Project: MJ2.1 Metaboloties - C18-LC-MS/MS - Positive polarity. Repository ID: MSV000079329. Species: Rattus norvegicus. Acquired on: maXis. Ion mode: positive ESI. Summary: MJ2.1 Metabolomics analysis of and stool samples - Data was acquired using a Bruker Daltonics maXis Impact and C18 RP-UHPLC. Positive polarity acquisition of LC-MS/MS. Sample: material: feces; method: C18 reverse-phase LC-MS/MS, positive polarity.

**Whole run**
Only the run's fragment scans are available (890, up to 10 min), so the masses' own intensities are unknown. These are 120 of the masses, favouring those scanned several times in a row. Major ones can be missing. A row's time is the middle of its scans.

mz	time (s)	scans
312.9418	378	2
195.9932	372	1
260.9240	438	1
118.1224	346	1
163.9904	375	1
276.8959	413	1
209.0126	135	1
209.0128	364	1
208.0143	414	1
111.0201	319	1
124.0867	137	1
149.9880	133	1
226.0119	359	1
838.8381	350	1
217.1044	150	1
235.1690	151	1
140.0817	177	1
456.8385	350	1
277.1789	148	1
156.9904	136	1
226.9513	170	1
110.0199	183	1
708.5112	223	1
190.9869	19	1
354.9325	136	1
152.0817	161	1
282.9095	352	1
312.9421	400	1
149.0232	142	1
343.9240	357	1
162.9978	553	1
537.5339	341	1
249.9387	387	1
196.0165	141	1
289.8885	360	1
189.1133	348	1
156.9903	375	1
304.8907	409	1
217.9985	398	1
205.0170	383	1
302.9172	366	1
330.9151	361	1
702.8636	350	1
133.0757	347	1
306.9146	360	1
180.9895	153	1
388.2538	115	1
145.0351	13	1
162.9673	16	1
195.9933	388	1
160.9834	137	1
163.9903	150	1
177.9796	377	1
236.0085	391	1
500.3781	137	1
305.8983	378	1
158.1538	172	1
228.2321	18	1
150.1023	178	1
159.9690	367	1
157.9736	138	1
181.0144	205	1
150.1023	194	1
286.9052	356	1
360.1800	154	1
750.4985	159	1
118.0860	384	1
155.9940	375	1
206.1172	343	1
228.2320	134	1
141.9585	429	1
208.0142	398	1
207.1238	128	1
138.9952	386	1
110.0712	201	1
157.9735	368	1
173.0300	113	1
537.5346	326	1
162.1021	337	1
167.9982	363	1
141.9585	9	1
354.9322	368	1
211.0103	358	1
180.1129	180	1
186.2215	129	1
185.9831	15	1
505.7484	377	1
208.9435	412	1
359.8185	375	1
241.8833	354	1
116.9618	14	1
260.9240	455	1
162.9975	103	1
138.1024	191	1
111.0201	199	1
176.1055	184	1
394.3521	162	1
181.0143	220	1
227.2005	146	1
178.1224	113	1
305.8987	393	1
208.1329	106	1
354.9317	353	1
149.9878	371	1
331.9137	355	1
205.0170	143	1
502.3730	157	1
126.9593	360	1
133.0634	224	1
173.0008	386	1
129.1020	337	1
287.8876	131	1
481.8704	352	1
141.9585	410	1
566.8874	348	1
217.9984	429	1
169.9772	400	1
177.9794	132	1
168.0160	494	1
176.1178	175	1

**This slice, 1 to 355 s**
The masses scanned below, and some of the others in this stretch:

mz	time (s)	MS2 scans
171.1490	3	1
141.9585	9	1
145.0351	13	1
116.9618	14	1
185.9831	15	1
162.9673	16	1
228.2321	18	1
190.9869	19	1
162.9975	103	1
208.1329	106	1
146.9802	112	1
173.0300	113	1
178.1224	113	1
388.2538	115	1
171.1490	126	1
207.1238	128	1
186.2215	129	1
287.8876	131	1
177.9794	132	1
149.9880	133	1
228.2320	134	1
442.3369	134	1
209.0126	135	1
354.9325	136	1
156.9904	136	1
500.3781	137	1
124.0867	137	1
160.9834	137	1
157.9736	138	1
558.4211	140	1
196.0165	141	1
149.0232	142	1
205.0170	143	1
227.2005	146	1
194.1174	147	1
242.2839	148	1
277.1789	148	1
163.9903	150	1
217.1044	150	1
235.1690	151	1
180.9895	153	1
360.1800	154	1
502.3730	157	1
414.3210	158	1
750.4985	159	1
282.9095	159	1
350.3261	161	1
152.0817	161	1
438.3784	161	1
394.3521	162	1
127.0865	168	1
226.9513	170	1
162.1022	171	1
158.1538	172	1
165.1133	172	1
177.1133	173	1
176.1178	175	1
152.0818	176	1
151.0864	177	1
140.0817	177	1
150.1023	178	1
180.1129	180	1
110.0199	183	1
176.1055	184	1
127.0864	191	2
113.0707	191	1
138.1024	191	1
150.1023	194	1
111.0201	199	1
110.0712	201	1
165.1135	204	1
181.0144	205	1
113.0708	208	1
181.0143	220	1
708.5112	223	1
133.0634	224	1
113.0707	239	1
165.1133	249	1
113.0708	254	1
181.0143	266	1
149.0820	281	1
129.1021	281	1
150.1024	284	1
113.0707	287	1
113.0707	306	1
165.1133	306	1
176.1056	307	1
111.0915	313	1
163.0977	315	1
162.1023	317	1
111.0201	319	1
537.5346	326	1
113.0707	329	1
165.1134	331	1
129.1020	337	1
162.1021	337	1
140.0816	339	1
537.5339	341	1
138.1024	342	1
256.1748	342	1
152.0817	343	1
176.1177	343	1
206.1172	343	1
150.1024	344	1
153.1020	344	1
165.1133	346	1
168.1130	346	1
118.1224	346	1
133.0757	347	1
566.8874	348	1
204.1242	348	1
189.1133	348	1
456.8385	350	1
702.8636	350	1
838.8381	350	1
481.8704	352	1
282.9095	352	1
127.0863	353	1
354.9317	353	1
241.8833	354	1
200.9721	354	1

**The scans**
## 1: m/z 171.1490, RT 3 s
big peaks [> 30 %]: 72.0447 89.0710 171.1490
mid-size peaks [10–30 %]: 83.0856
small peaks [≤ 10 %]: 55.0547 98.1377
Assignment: Ion C9H19N2O+, likely [M+H]+ of C9H18N2O; structure open.
Peak assignments: 171.1490: C9H19N2O+ (precursor); 89.0710: C3H9N2O+ (C6H10 lost); 83.0856: C6H11+ (C3H8N2O lost); 72.0447: C3H6NO+ (C6H13N lost); 55.0547: C4H7+
Possible structures for C9H18N2O [M+H]+ (probability): 3-Cyclohexyl-1,1-dimethylurea, CN(C)C(=O)NC1CCCCC1 (0.28); other (0.72)

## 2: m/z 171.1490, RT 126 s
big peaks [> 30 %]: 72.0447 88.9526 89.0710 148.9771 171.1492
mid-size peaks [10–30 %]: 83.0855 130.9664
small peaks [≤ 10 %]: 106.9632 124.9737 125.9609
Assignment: Composition C9H19N2O+; not identified further.
Peak assignments: 171.1492: C9H19N2O+ (precursor); 89.0710: C3H9N2O+ (C6H10 lost); 83.0855: C6H11+ (C3H8N2O lost); 72.0447: C3H6NO+ (C6H13N lost)
Possible structures for C9H18N2O [M+H]+ (probability): 3-Cyclohexyl-1,1-dimethylurea, CN(C)C(=O)NC1CCCCC1 (0.37); other (0.63)

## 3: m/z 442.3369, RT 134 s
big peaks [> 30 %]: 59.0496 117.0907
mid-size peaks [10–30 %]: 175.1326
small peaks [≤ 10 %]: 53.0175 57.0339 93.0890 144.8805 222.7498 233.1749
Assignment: [M+NH4]+ of C21H44O8: PPG (7), CC(O)COC(C)COC(C)COC(C)COC(C)COC(C)COC(C)CO, or an isomer much like it. Likely class: Organooxygen compounds.
Peak assignments: 175.1326: C9H19O3+; 117.0907: C6H13O2+; 59.0496: C3H7O+
Possible structures for C21H44O8 [M+NH4]+ (probability): PPG (7), CC(O)COC(C)COC(C)COC(C)COC(C)COC(C)COC(C)CO (0.42); CC(O)COCC(C)OCC(C)OCC(C)OCC(C)OCC(C)OCC(C)O (0.03); other (0.55)

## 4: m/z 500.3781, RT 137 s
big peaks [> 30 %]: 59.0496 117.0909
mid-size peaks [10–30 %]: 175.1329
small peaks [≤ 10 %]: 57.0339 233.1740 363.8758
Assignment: [M+NH4]+ of C24H50O9: PPG (8), CC(O)COC(C)COC(C)COC(C)COC(C)COC(C)COC(C)COC(C)CO, or an isomer much like it. Likely class: Organooxygen compounds.
Peak assignments: 233.1740: C12H25O4+; 175.1329: C9H19O3+; 117.0909: C6H13O2+; 59.0496: C3H7O+; 57.0339: C3H5O+
Possible structures for C24H50O9 [M+NH4]+ (probability): PPG (8), CC(O)COC(C)COC(C)COC(C)COC(C)COC(C)COC(C)COC(C)CO (0.36); CC(O)COC(C)COC(C)COC(C)COCC(C)OCC(C)OCC(C)OCC(C)O (0.06); other (0.58)

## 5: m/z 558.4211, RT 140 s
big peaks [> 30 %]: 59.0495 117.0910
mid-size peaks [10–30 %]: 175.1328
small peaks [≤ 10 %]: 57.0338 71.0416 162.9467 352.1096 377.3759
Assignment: [M+NH4]+ of C27H56O10: PPG (9), CC(O)COC(C)COC(C)COC(C)COC(C)COC(C)COC(C)COC(C)COC(C)CO, or an isomer much like it. Likely class: Organooxygen compounds.
Peak assignments: 377.3759: C26H49O+; 175.1328: C9H19O3+; 117.0910: C6H13O2+; 59.0495: C3H7O+; 57.0338: C3H5O+
Possible structures for C27H56O10 [M+NH4]+ (probability): PPG (9), CC(O)COC(C)COC(C)COC(C)COC(C)COC(C)COC(C)COC(C)COC(C)CO (0.48); other (0.52)

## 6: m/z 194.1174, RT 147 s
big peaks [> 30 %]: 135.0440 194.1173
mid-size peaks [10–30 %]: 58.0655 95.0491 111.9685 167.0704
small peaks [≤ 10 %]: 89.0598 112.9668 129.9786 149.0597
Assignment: Composition C11H16NO2+; not identified further.
Peak assignments: 194.1173: C11H16NO2+ (precursor); 149.0597: C9H9O2+ (C2H7N lost); 135.0440: C8H7O2+ (C3H9N lost); 95.0491: C6H7O+ (C5H9NO lost); 58.0655: C3H8N+

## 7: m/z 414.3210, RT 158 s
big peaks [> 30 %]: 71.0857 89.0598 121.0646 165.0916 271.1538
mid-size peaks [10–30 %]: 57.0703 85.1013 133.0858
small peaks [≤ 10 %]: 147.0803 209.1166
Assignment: Composition C23H44NO5+; not identified further.
Peak assignments: 271.1538: C14H23O5+; 209.1166: C12H17O3+; 165.0916: C10H13O2+; 147.0803: C10H11O+; 121.0646: C8H9O+; 85.1013: C6H13+; 71.0857: C5H11+; 57.0703: C4H9+

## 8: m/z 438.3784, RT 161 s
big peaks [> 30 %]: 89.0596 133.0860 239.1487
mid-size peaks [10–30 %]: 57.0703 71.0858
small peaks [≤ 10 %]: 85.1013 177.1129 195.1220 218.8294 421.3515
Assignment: Ion C23H52NO6+, likely [M+NH4]+ of C23H48O6; structure open. Likely class: Organooxygen compounds.
Peak assignments: 421.3515: C23H49O6+ (NH3 lost); 239.1487: C10H23O6+; 195.1220: C8H19O5+; 85.1013: C6H13+; 71.0858: C5H11+; 57.0703: C4H9+

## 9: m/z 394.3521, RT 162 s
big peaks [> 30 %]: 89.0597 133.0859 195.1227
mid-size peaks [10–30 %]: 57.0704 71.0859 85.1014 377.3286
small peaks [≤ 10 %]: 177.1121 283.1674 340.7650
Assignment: Ion C21H48NO5+, likely [M+NH4]+ of C21H44O5; structure open. Likely class: Organooxygen compounds.
Peak assignments: 195.1227: C8H19O5+; 85.1014: C6H13+; 71.0859: C5H11+; 57.0704: C4H9+

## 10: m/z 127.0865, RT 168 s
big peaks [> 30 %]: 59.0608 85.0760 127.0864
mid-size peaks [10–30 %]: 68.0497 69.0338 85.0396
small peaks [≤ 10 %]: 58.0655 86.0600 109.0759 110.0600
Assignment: Ion C6H11N2O+, likely [M+H]+ of C6H10N2O; structure open.
Peak assignments: 127.0864: C6H11N2O+ (precursor); 110.0600: C6H8NO+ (NH3 lost); 109.0759: C6H9N2+ (H2O lost); 86.0600: C4H8NO+ (C2H3N lost); 85.0760: C4H9N2+ (C2H2O lost); 85.0396: C3H5N2O+ (C3H6 lost); 69.0338: C4H5O+ (C2H6N2 lost); 68.0497: C4H6N+ (C2H5NO lost); 59.0608: C2H7N2+ (C4H4O lost); 58.0655: C3H8N+ (C3H3NO lost)
Possible structures for C6H10N2O [M+H]+ (probability): 2,4-dimethyl-4,5-dihydro-1H-pyrimidin-6-one, CC1=NC(C)CC(=O)N1 (0.45); 2-methyl-1,4,5,6-tetrahydro-1,3-diazepin-7-one, CC1=NCCCC(=O)N1 (0.06); other (0.49)

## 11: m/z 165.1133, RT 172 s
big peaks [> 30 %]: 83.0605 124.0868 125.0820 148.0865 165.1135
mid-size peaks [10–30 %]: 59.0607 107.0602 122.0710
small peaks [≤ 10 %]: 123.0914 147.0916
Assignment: Composition C8H13N4+; not identified further.
Peak assignments: 165.1135: C8H13N4+ (precursor); 148.0865: C8H10N3+ (NH3 lost); 125.0820: C5H9N4+ (C3H4 lost); 124.0868: C6H10N3+ (C2H3N lost); 123.0914: C7H11N2+ (CH2N2 lost); 122.0710: C6H8N3+ (C2H5N lost); 107.0602: C6H7N2+ (C2H6N2 lost); 83.0605: C4H7N2+ (C4H6N2 lost); 59.0607: C2H7N2+

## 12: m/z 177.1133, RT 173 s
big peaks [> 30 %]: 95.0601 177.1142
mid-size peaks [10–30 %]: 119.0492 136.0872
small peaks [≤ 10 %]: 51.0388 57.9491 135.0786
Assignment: Composition C9H13N4+; not identified further.
Peak assignments: 177.1142: C9H13N4+ (precursor); 136.0872: C7H10N3+ (C2H3N lost); 135.0786: C7H9N3+•; 95.0601: C5H7N2+ (C4H6N2 lost)

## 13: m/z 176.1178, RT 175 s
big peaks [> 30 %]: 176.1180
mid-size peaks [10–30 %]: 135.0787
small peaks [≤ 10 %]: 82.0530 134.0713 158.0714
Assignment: Ion C10H14N3+, likely [M+H]+ of C10H13N3; structure open.
Peak assignments: 176.1180: C10H14N3+ (precursor); 135.0787: C7H9N3+•; 134.0713: C7H8N3+ (C3H6 lost)

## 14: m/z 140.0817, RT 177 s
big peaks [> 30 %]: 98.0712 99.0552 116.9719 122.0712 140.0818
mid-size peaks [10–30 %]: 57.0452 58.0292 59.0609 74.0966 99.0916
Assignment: Composition C6H10N3O+; not identified further.
Peak assignments: 140.0818: C6H10N3O+ (precursor); 122.0712: C6H8N3+ (H2O lost); 99.0552: C4H7N2O+ (C2H3N lost); 98.0712: C4H8N3+ (C2H2O lost); 59.0609: C2H7N2+ (C4H3NO lost); 58.0292: C2H4NO+ (C4H6N2 lost); 57.0452: C2H5N2+ (C4H5NO lost)

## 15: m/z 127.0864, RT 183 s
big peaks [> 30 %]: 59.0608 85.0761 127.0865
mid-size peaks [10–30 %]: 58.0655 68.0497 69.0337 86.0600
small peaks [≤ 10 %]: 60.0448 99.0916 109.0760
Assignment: Composition C6H11N2O+; not identified further.
Peak assignments: 127.0865: C6H11N2O+ (precursor); 109.0760: C6H9N2+ (H2O lost); 99.0916: C5H11N2+ (CO lost); 86.0600: C4H8NO+ (C2H3N lost); 85.0761: C4H9N2+ (C2H2O lost); 69.0337: C4H5O+ (C2H6N2 lost); 68.0497: C4H6N+ (C2H5NO lost); 60.0448: C2H6NO+ (C4H5N lost); 59.0608: C2H7N2+ (C4H4O lost); 58.0655: C3H8N+ (C3H3NO lost)

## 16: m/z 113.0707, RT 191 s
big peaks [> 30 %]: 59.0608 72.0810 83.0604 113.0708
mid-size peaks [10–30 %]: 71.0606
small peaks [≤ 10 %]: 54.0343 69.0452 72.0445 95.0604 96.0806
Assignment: Ion C5H9N2O+, likely [M+H]+ of C5H8N2O; structure open.
Peak assignments: 113.0708: C5H9N2O+ (precursor); 95.0604: C5H7N2+ (H2O lost); 83.0604: C4H7N2+ (CH2O lost); 72.0445: C3H6NO+ (C2H3N lost); 71.0606: C3H7N2+ (C2H2O lost); 69.0452: C3H5N2+ (C2H4O lost); 59.0608: C2H7N2+ (C3H2O lost); 54.0343: C3H4N+ (C2H5NO lost)

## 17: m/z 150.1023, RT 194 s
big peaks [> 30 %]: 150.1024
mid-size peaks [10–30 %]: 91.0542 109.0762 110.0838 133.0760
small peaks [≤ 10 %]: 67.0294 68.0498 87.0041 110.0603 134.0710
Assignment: Composition C8H12N3+; not identified further.
Peak assignments: 150.1024: C8H12N3+ (precursor); 134.0710: C7H8N3+ (CH4 lost); 133.0760: C8H9N2+ (NH3 lost); 109.0762: C6H9N2+ (C2H3N lost); 91.0542: C7H7+ (CH5N3 lost); 68.0498: C4H6N+ (C4H6N2 lost); 67.0294: C3H3N2+ (C5H9N lost)

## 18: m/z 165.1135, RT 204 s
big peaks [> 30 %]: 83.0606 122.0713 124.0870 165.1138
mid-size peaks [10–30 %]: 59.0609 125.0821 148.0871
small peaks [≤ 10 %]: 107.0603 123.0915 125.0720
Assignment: Composition C8H13N4+; not identified further.
Peak assignments: 165.1138: C8H13N4+ (precursor); 148.0871: C8H10N3+ (NH3 lost); 125.0821: C5H9N4+ (C3H4 lost); 124.0870: C6H10N3+ (C2H3N lost); 123.0915: C7H11N2+ (CH2N2 lost); 122.0713: C6H8N3+ (C2H5N lost); 83.0606: C4H7N2+ (C4H6N2 lost); 59.0609: C2H7N2+

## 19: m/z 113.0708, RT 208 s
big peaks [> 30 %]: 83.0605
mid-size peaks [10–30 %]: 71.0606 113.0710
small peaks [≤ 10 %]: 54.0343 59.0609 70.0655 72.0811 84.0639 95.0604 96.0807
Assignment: Ion C5H9N2O+, likely [M+H]+ of C5H8N2O; structure open.
Peak assignments: 113.0710: C5H9N2O+ (precursor); 83.0605: C4H7N2+ (CH2O lost); 71.0606: C3H7N2+ (C2H2O lost); 70.0655: C4H8N+ (HNCO lost); 59.0609: C2H7N2+ (C3H2O lost); 54.0343: C3H4N+ (C2H5NO lost)

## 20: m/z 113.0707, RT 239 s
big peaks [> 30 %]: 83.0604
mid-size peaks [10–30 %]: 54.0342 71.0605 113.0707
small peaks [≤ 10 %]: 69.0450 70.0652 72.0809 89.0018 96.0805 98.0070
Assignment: Ion C5H9N2O+, likely [M+H]+ of C5H8N2O; structure open.
Peak assignments: 113.0707: C5H9N2O+ (precursor); 83.0604: C4H7N2+ (CH2O lost); 71.0605: C3H7N2+ (C2H2O lost); 70.0652: C4H8N+ (HNCO lost); 54.0342: C3H4N+ (C2H5NO lost)

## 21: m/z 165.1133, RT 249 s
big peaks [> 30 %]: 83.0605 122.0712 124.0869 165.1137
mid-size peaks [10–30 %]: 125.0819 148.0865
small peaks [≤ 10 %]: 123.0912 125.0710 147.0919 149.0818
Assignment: Composition C8H13N4+; not identified further.
Peak assignments: 165.1137: C8H13N4+ (precursor); 149.0818: C7H9N4+ (CH4 lost); 148.0865: C8H10N3+ (NH3 lost); 125.0819: C5H9N4+ (C3H4 lost); 124.0869: C6H10N3+ (C2H3N lost); 123.0912: C7H11N2+ (CH2N2 lost); 122.0712: C6H8N3+ (C2H5N lost); 83.0605: C4H7N2+ (C4H6N2 lost)

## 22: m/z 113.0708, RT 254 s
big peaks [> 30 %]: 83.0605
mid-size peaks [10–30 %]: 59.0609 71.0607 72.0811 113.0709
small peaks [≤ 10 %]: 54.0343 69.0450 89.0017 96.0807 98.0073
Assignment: Ion C5H9N2O+, likely [M+H]+ of C5H8N2O; structure open.
Peak assignments: 113.0709: C5H9N2O+ (precursor); 83.0605: C4H7N2+ (CH2O lost); 71.0607: C3H7N2+ (C2H2O lost); 69.0450: C3H5N2+ (C2H4O lost); 59.0609: C2H7N2+ (C3H2O lost); 54.0343: C3H4N+ (C2H5NO lost)

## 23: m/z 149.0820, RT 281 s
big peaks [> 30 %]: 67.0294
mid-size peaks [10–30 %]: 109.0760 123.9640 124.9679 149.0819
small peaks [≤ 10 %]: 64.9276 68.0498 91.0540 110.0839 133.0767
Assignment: Composition C7H9N4+; not identified further.
Peak assignments: 149.0819: C7H9N4+ (precursor); 109.0760: C6H9N2+ (CN2 lost); 68.0498: C4H6N+ (C3H3N3 lost); 67.0294: C3H3N2+ (C4H6N2 lost)

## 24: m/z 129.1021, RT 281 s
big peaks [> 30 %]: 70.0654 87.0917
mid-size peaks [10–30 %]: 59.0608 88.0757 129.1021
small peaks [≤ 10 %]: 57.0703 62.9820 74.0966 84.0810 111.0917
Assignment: Ion C6H13N2O+, likely [M+H]+ of C6H12N2O; structure open.
Peak assignments: 129.1021: C6H13N2O+ (precursor); 111.0917: C6H11N2+ (H2O lost); 88.0757: C4H10NO+ (C2H3N lost); 87.0917: C4H11N2+ (C2H2O lost); 74.0966: C4H12N+ (C2HNO lost); 70.0654: C4H8N+ (C2H5NO lost); 59.0608: C2H7N2+ (C4H6O lost)

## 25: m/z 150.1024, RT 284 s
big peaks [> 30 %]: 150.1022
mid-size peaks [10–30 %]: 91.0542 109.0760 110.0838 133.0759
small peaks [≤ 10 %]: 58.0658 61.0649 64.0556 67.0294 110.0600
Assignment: Composition C8H12N3+; not identified further.
Peak assignments: 150.1022: C8H12N3+ (precursor); 133.0759: C8H9N2+ (NH3 lost); 109.0760: C6H9N2+ (C2H3N lost); 91.0542: C7H7+ (CH5N3 lost); 67.0294: C3H3N2+ (C5H9N lost); 58.0658: C3H8N+ (C5H4N2 lost)

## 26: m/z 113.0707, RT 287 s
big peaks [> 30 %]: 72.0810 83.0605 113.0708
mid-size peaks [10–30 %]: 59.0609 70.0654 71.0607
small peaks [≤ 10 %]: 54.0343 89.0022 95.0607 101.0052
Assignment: Ion C5H9N2O+, likely [M+H]+ of C5H8N2O; structure open.
Peak assignments: 113.0708: C5H9N2O+ (precursor); 95.0607: C5H7N2+ (H2O lost); 83.0605: C4H7N2+ (CH2O lost); 71.0607: C3H7N2+ (C2H2O lost); 70.0654: C4H8N+ (HNCO lost); 59.0609: C2H7N2+ (C3H2O lost); 54.0343: C3H4N+ (C2H5NO lost)

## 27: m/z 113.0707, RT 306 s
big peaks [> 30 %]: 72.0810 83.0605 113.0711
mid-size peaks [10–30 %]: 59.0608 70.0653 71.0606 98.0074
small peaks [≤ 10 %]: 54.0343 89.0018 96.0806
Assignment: Ion C5H9N2O+, likely [M+H]+ of C5H8N2O; structure open.
Peak assignments: 113.0711: C5H9N2O+ (precursor); 83.0605: C4H7N2+ (CH2O lost); 71.0606: C3H7N2+ (C2H2O lost); 70.0653: C4H8N+ (HNCO lost); 59.0608: C2H7N2+ (C3H2O lost); 54.0343: C3H4N+ (C2H5NO lost)

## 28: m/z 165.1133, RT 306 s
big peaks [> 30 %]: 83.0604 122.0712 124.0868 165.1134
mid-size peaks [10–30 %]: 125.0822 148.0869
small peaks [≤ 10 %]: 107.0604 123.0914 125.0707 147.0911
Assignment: Composition C8H13N4+; not identified further.
Peak assignments: 165.1134: C8H13N4+ (precursor); 148.0869: C8H10N3+ (NH3 lost); 125.0822: C5H9N4+ (C3H4 lost); 124.0868: C6H10N3+ (C2H3N lost); 123.0914: C7H11N2+ (CH2N2 lost); 122.0712: C6H8N3+ (C2H5N lost); 107.0604: C6H7N2+ (C2H6N2 lost); 83.0604: C4H7N2+ (C4H6N2 lost)

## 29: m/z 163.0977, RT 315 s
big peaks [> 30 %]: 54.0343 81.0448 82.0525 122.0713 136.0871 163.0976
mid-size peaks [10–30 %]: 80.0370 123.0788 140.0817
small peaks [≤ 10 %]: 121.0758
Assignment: Composition C8H11N4+; not identified further.
Peak assignments: 163.0976: C8H11N4+ (precursor); 136.0871: C7H10N3+ (HCN lost); 123.0788: C6H9N3+•; 122.0713: C6H8N3+ (C2H3N lost); 121.0758: C7H9N2+ (CH2N2 lost); 81.0448: C4H5N2+ (C4H6N2 lost); 80.0370: C4H4N2+•; 54.0343: C3H4N+

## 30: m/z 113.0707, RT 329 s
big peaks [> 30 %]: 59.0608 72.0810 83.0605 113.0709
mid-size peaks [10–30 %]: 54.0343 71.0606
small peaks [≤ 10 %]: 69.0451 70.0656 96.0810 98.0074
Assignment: Ion C5H9N2O+, likely [M+H]+ of C5H8N2O; structure open.
Peak assignments: 113.0709: C5H9N2O+ (precursor); 83.0605: C4H7N2+ (CH2O lost); 71.0606: C3H7N2+ (C2H2O lost); 70.0656: C4H8N+ (HNCO lost); 69.0451: C3H5N2+ (C2H4O lost); 59.0608: C2H7N2+ (C3H2O lost); 54.0343: C3H4N+ (C2H5NO lost)

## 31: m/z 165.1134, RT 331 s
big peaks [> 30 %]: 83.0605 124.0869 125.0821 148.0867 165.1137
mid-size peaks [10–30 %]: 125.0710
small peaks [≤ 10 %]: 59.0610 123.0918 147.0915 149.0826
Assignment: Composition C8H13N4+; not identified further.
Peak assignments: 165.1137: C8H13N4+ (precursor); 149.0826: C7H9N4+ (CH4 lost); 148.0867: C8H10N3+ (NH3 lost); 125.0821: C5H9N4+ (C3H4 lost); 124.0869: C6H10N3+ (C2H3N lost); 123.0918: C7H11N2+ (CH2N2 lost); 83.0605: C4H7N2+ (C4H6N2 lost); 59.0610: C2H7N2+

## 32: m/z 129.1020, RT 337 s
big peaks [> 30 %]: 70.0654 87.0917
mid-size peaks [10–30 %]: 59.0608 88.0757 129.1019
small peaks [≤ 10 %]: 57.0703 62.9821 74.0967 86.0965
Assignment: Composition C6H13N2O+; not identified further.
Peak assignments: 129.1019: C6H13N2O+ (precursor); 88.0757: C4H10NO+ (C2H3N lost); 87.0917: C4H11N2+ (C2H2O lost); 74.0967: C4H12N+ (C2HNO lost); 70.0654: C4H8N+ (C2H5NO lost); 59.0608: C2H7N2+ (C4H6O lost)

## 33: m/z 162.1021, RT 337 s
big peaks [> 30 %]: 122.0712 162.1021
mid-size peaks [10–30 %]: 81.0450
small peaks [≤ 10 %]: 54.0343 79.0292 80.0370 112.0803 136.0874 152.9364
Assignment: Composition C9H12N3+; not identified further.
Peak assignments: 162.1021: C9H12N3+ (precursor); 136.0874: C7H10N3+ (C2H2 lost); 122.0712: C6H8N3+ (C3H4 lost); 81.0450: C4H5N2+ (C5H7N lost); 80.0370: C4H4N2+•; 79.0292: C4H3N2+ (C5H9N lost); 54.0343: C3H4N+

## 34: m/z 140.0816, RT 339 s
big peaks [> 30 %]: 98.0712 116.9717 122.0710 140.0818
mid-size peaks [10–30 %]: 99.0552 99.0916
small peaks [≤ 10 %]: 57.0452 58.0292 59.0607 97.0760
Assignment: Ion C6H10N3O+, likely [M+H]+ of C6H9N3O; structure open. Likely class: Organonitrogen compounds.
Peak assignments: 140.0818: C6H10N3O+ (precursor); 122.0710: C6H8N3+ (H2O lost); 99.0552: C4H7N2O+ (C2H3N lost); 98.0712: C4H8N3+ (C2H2O lost); 97.0760: C5H9N2+ (HNCO lost); 59.0607: C2H7N2+ (C4H3NO lost); 58.0292: C2H4NO+ (C4H6N2 lost); 57.0452: C2H5N2+ (C4H5NO lost)
Possible structures for C6H9N3O [M+H]+ (probability): N-(2-methylpyrazol-3-yl)acetamide, CC(=O)Nc1ccnn1C (0.21); 4-Amino-5-hydroxymethyl-2-methylpyrimidine, Cc1ncc(CO)c(=N)[nH]1 (0.06); other (0.73)

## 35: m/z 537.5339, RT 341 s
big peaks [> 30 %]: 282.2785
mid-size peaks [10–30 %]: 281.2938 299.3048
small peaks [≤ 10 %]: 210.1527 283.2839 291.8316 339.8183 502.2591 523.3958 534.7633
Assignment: Ion C34H69N2O2+, likely [M+H]+ of C34H68N2O2; structure open. Likely class: Fatty Acyls.
Peak assignments: 299.3048: C18H39N2O+; 282.2785: C18H36NO+; 281.2938: C18H37N2+
Possible structures for C34H68N2O2 [M+H]+ (probability): N-[2-(hexadecanoylamino)ethyl]hexadecanamide, CCCCCCCCCCCCCCCC(=O)NCCNC(=O)CCCCCCCCCCCCCCC (0.58); other (0.42)

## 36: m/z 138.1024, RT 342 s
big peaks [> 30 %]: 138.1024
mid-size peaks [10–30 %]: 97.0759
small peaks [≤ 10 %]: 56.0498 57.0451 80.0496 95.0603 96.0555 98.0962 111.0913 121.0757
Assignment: Composition C7H12N3+; not identified further.
Peak assignments: 138.1024: C7H12N3+ (precursor); 121.0757: C7H9N2+ (NH3 lost); 111.0913: C6H11N2+ (HCN lost); 98.0962: C6H12N+ (CN2 lost); 97.0759: C5H9N2+ (C2H3N lost); 96.0555: C4H6N3+ (C3H6 lost); 95.0603: C5H7N2+ (C2H5N lost); 80.0496: C5H6N+ (C2H6N2 lost); 57.0451: C2H5N2+ (C5H7N lost); 56.0498: C3H6N+ (C4H6N2 lost)

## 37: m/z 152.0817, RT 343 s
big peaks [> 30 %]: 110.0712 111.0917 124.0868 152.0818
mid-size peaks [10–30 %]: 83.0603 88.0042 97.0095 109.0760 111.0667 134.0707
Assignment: Composition C7H10N3O+; not identified further.
Peak assignments: 152.0818: C7H10N3O+ (precursor); 134.0707: C7H8N3+ (H2O lost); 124.0868: C6H10N3+ (CO lost); 110.0712: C5H8N3+ (C2H2O lost); 109.0760: C6H9N2+ (HNCO lost); 83.0603: C4H7N2+ (C3H3NO lost)

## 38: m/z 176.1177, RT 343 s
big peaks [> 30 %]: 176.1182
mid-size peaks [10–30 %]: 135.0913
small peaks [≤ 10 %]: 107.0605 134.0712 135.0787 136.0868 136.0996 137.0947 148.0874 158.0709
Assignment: Composition C10H14N3+; not identified further.
Peak assignments: 176.1182: C10H14N3+ (precursor); 148.0874: C8H10N3+ (C2H4 lost); 136.0996: C8H12N2+•; 136.0868: C7H10N3+ (C3H4 lost); 135.0913: C8H11N2+ (C2H3N lost); 135.0787: C7H9N3+•; 134.0712: C7H8N3+ (C3H6 lost); 107.0605: C6H7N2+ (C4H7N lost)

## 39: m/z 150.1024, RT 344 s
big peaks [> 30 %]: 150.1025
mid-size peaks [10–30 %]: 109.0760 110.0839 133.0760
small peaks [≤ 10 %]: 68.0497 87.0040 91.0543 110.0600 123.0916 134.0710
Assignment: Composition C8H12N3+; not identified further.
Peak assignments: 150.1025: C8H12N3+ (precursor); 134.0710: C7H8N3+ (CH4 lost); 133.0760: C8H9N2+ (NH3 lost); 123.0916: C7H11N2+ (HCN lost); 109.0760: C6H9N2+ (C2H3N lost); 91.0543: C7H7+ (CH5N3 lost); 68.0497: C4H6N+ (C4H6N2 lost)

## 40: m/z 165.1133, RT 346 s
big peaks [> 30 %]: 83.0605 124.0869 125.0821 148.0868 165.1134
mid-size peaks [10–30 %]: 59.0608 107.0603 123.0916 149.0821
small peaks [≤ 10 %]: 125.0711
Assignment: Composition C8H13N4+; not identified further.
Peak assignments: 165.1134: C8H13N4+ (precursor); 149.0821: C7H9N4+ (CH4 lost); 148.0868: C8H10N3+ (NH3 lost); 125.0821: C5H9N4+ (C3H4 lost); 124.0869: C6H10N3+ (C2H3N lost); 123.0916: C7H11N2+ (CH2N2 lost); 107.0603: C6H7N2+ (C2H6N2 lost); 83.0605: C4H7N2+ (C4H6N2 lost); 59.0608: C2H7N2+

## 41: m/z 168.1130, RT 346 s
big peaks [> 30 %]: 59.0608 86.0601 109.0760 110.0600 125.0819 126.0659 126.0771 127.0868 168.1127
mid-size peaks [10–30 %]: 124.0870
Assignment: Composition C8H14N3O+; not identified further.
Peak assignments: 168.1127: C8H14N3O+ (precursor); 127.0868: C6H11N2O+ (C2H3N lost); 126.0659: C5H8N3O+ (C3H6 lost); 124.0870: C6H10N3+ (C2H4O lost); 110.0600: C6H8NO+ (C2H6N2 lost); 109.0760: C6H9N2+ (C2H5NO lost); 86.0601: C4H8NO+ (C4H6N2 lost); 59.0608: C2H7N2+

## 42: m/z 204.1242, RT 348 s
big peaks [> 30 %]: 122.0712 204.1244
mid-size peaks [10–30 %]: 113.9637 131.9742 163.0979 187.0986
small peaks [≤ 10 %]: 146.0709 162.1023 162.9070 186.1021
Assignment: Composition C10H14N5+; not identified further.
Peak assignments: 204.1244: C10H14N5+ (precursor); 187.0986: C10H11N4+ (NH3 lost); 163.0979: C8H11N4+ (C2H3N lost); 162.1023: C9H12N3+ (CH2N2 lost); 146.0709: C8H8N3+ (C2H6N2 lost); 122.0712: C6H8N3+ (C4H6N2 lost)

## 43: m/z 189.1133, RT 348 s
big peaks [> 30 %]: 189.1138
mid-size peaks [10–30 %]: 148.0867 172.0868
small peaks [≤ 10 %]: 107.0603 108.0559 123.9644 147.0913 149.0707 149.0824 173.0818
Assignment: Composition C10H13N4+; not identified further.
Peak assignments: 189.1138: C10H13N4+ (precursor); 173.0818: C9H9N4+ (CH4 lost); 172.0868: C10H10N3+ (NH3 lost); 149.0824: C7H9N4+ (C3H4 lost); 148.0867: C8H10N3+ (C2H3N lost); 147.0913: C9H11N2+ (CH2N2 lost); 108.0559: C5H6N3+ (C5H7N lost); 107.0603: C6H7N2+ (C4H6N2 lost)

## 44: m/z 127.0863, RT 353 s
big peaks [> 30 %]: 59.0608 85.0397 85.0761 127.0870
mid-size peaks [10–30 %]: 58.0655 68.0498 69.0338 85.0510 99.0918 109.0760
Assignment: Ion C6H11N2O+, likely [M+H]+ of C6H10N2O; structure open.
Peak assignments: 127.0870: C6H11N2O+ (precursor); 109.0760: C6H9N2+ (H2O lost); 99.0918: C5H11N2+ (CO lost); 85.0761: C4H9N2+ (C2H2O lost); 85.0397: C3H5N2O+ (C3H6 lost); 69.0338: C4H5O+ (C2H6N2 lost); 68.0498: C4H6N+ (C2H5NO lost); 59.0608: C2H7N2+ (C4H4O lost); 58.0655: C3H8N+ (C3H3NO lost)
Possible structures for C6H10N2O [M+H]+ (probability): 2,4-dimethyl-4,5-dihydro-1H-pyrimidin-6-one, CC1=NC(C)CC(=O)N1 (0.45); 2-methyl-1,4,5,6-tetrahydro-1,3-diazepin-7-one, CC1=NCCCC(=O)N1 (0.06); other (0.49)

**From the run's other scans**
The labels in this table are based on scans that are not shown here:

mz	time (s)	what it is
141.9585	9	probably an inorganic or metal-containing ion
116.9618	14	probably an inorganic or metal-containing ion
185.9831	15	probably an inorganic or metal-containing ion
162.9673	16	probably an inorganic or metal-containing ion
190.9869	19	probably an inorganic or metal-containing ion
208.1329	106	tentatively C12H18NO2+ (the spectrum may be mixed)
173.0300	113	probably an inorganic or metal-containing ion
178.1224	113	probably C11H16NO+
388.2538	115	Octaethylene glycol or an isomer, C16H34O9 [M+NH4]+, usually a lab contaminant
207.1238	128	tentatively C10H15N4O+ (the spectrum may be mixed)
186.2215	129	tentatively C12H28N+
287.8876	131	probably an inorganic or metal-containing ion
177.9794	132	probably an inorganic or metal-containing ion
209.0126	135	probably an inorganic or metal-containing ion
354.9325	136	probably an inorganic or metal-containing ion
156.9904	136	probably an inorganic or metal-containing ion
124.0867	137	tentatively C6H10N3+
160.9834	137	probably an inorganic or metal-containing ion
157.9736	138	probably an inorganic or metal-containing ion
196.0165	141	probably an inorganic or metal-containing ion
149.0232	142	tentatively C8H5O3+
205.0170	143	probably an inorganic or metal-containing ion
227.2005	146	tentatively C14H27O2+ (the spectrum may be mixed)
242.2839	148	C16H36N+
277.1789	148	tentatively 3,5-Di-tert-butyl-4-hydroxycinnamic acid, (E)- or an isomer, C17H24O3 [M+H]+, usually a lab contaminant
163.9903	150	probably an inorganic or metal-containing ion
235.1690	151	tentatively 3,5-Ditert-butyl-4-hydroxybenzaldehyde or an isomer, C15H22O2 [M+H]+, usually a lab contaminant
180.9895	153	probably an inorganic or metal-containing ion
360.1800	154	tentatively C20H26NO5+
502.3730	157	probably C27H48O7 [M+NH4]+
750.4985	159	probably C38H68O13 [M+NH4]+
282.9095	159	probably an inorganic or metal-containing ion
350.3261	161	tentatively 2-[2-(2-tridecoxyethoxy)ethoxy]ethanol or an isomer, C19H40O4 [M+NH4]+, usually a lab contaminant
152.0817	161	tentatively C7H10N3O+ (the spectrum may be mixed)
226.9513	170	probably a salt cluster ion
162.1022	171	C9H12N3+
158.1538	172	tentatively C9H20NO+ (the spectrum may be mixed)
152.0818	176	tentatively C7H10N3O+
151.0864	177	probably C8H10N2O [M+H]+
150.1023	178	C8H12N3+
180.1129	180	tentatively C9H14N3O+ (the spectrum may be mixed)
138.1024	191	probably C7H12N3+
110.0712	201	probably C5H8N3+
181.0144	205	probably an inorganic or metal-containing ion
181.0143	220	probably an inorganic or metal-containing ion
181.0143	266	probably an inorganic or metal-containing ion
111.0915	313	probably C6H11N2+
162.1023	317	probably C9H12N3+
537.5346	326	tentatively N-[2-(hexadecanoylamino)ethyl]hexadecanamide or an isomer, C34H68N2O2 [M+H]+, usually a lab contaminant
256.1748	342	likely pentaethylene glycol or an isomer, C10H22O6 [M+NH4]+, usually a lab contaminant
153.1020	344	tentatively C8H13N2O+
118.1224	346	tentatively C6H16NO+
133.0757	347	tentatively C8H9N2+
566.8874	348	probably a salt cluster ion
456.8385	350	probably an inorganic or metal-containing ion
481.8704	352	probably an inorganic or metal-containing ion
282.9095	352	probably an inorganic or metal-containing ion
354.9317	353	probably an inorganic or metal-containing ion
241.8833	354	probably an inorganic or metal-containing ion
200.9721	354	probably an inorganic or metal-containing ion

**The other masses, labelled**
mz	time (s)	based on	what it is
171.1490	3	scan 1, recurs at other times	probably C9H18N2O [M+H]+ (perhaps background, or a peak's tail)
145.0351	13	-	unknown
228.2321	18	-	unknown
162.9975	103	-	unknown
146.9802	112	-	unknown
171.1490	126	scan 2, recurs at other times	C9H19N2O+ (perhaps background, or a peak's tail)
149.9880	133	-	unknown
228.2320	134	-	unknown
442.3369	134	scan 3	PPG (7) or an isomer, C21H44O8 [M+NH4]+, usually a lab contaminant
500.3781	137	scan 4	PPG (8) or an isomer, C24H50O9 [M+NH4]+, usually a lab contaminant
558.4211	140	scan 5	PPG (9) or an isomer, C27H56O10 [M+NH4]+, usually a lab contaminant
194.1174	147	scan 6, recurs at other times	C11H16NO2+ (perhaps background, or a peak's tail)
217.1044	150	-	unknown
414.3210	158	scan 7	C23H44NO5+
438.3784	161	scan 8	probably C23H48O6 [M+NH4]+
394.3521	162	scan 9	probably C21H44O5 [M+NH4]+
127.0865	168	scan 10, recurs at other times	probably C6H10N2O [M+H]+ (perhaps background, or a peak's tail)
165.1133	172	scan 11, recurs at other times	C8H13N4+ (perhaps background, or a peak's tail)
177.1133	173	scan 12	C9H13N4+
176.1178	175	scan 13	probably C10H13N3 [M+H]+
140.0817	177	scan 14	C6H10N3O+
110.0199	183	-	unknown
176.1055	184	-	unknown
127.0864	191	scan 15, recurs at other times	C6H11N2O+ (perhaps background, or a peak's tail)
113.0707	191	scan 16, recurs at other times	probably C5H8N2O [M+H]+ (perhaps background, or a peak's tail)
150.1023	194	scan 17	C8H12N3+
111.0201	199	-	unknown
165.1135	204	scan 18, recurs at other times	C8H13N4+ (perhaps background, or a peak's tail)
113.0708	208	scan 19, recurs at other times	probably C5H8N2O [M+H]+ (perhaps background, or a peak's tail)
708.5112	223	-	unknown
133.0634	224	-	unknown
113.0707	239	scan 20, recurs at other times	probably C5H8N2O [M+H]+ (perhaps background, or a peak's tail)
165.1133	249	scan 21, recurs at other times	C8H13N4+ (perhaps background, or a peak's tail)
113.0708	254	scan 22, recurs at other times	probably C5H8N2O [M+H]+ (perhaps background, or a peak's tail)
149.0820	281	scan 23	C7H9N4+
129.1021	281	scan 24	probably C6H12N2O [M+H]+
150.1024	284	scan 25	C8H12N3+
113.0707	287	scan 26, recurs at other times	probably C5H8N2O [M+H]+ (perhaps background, or a peak's tail)
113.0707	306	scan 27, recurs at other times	probably C5H8N2O [M+H]+ (perhaps background, or a peak's tail)
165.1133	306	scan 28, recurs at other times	C8H13N4+ (perhaps background, or a peak's tail)
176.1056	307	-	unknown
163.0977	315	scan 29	C8H11N4+
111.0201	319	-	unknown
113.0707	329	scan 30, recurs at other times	probably C5H8N2O [M+H]+ (perhaps background, or a peak's tail)
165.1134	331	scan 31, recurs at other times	C8H13N4+ (perhaps background, or a peak's tail)
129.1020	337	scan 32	C6H13N2O+
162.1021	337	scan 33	C9H12N3+
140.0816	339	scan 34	probably C6H9N3O [M+H]+
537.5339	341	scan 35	probably C34H68N2O2 [M+H]+
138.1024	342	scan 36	C7H12N3+
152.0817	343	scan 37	C7H10N3O+
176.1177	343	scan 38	C10H14N3+
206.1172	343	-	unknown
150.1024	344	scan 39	C8H12N3+
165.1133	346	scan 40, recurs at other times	C8H13N4+ (perhaps background, or a peak's tail)
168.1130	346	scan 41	C8H14N3O+
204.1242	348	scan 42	C10H14N5+
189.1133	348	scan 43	C10H13N4+
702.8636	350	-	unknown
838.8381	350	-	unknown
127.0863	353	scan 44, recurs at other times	probably C6H10N2O [M+H]+ (perhaps background, or a peak's tail)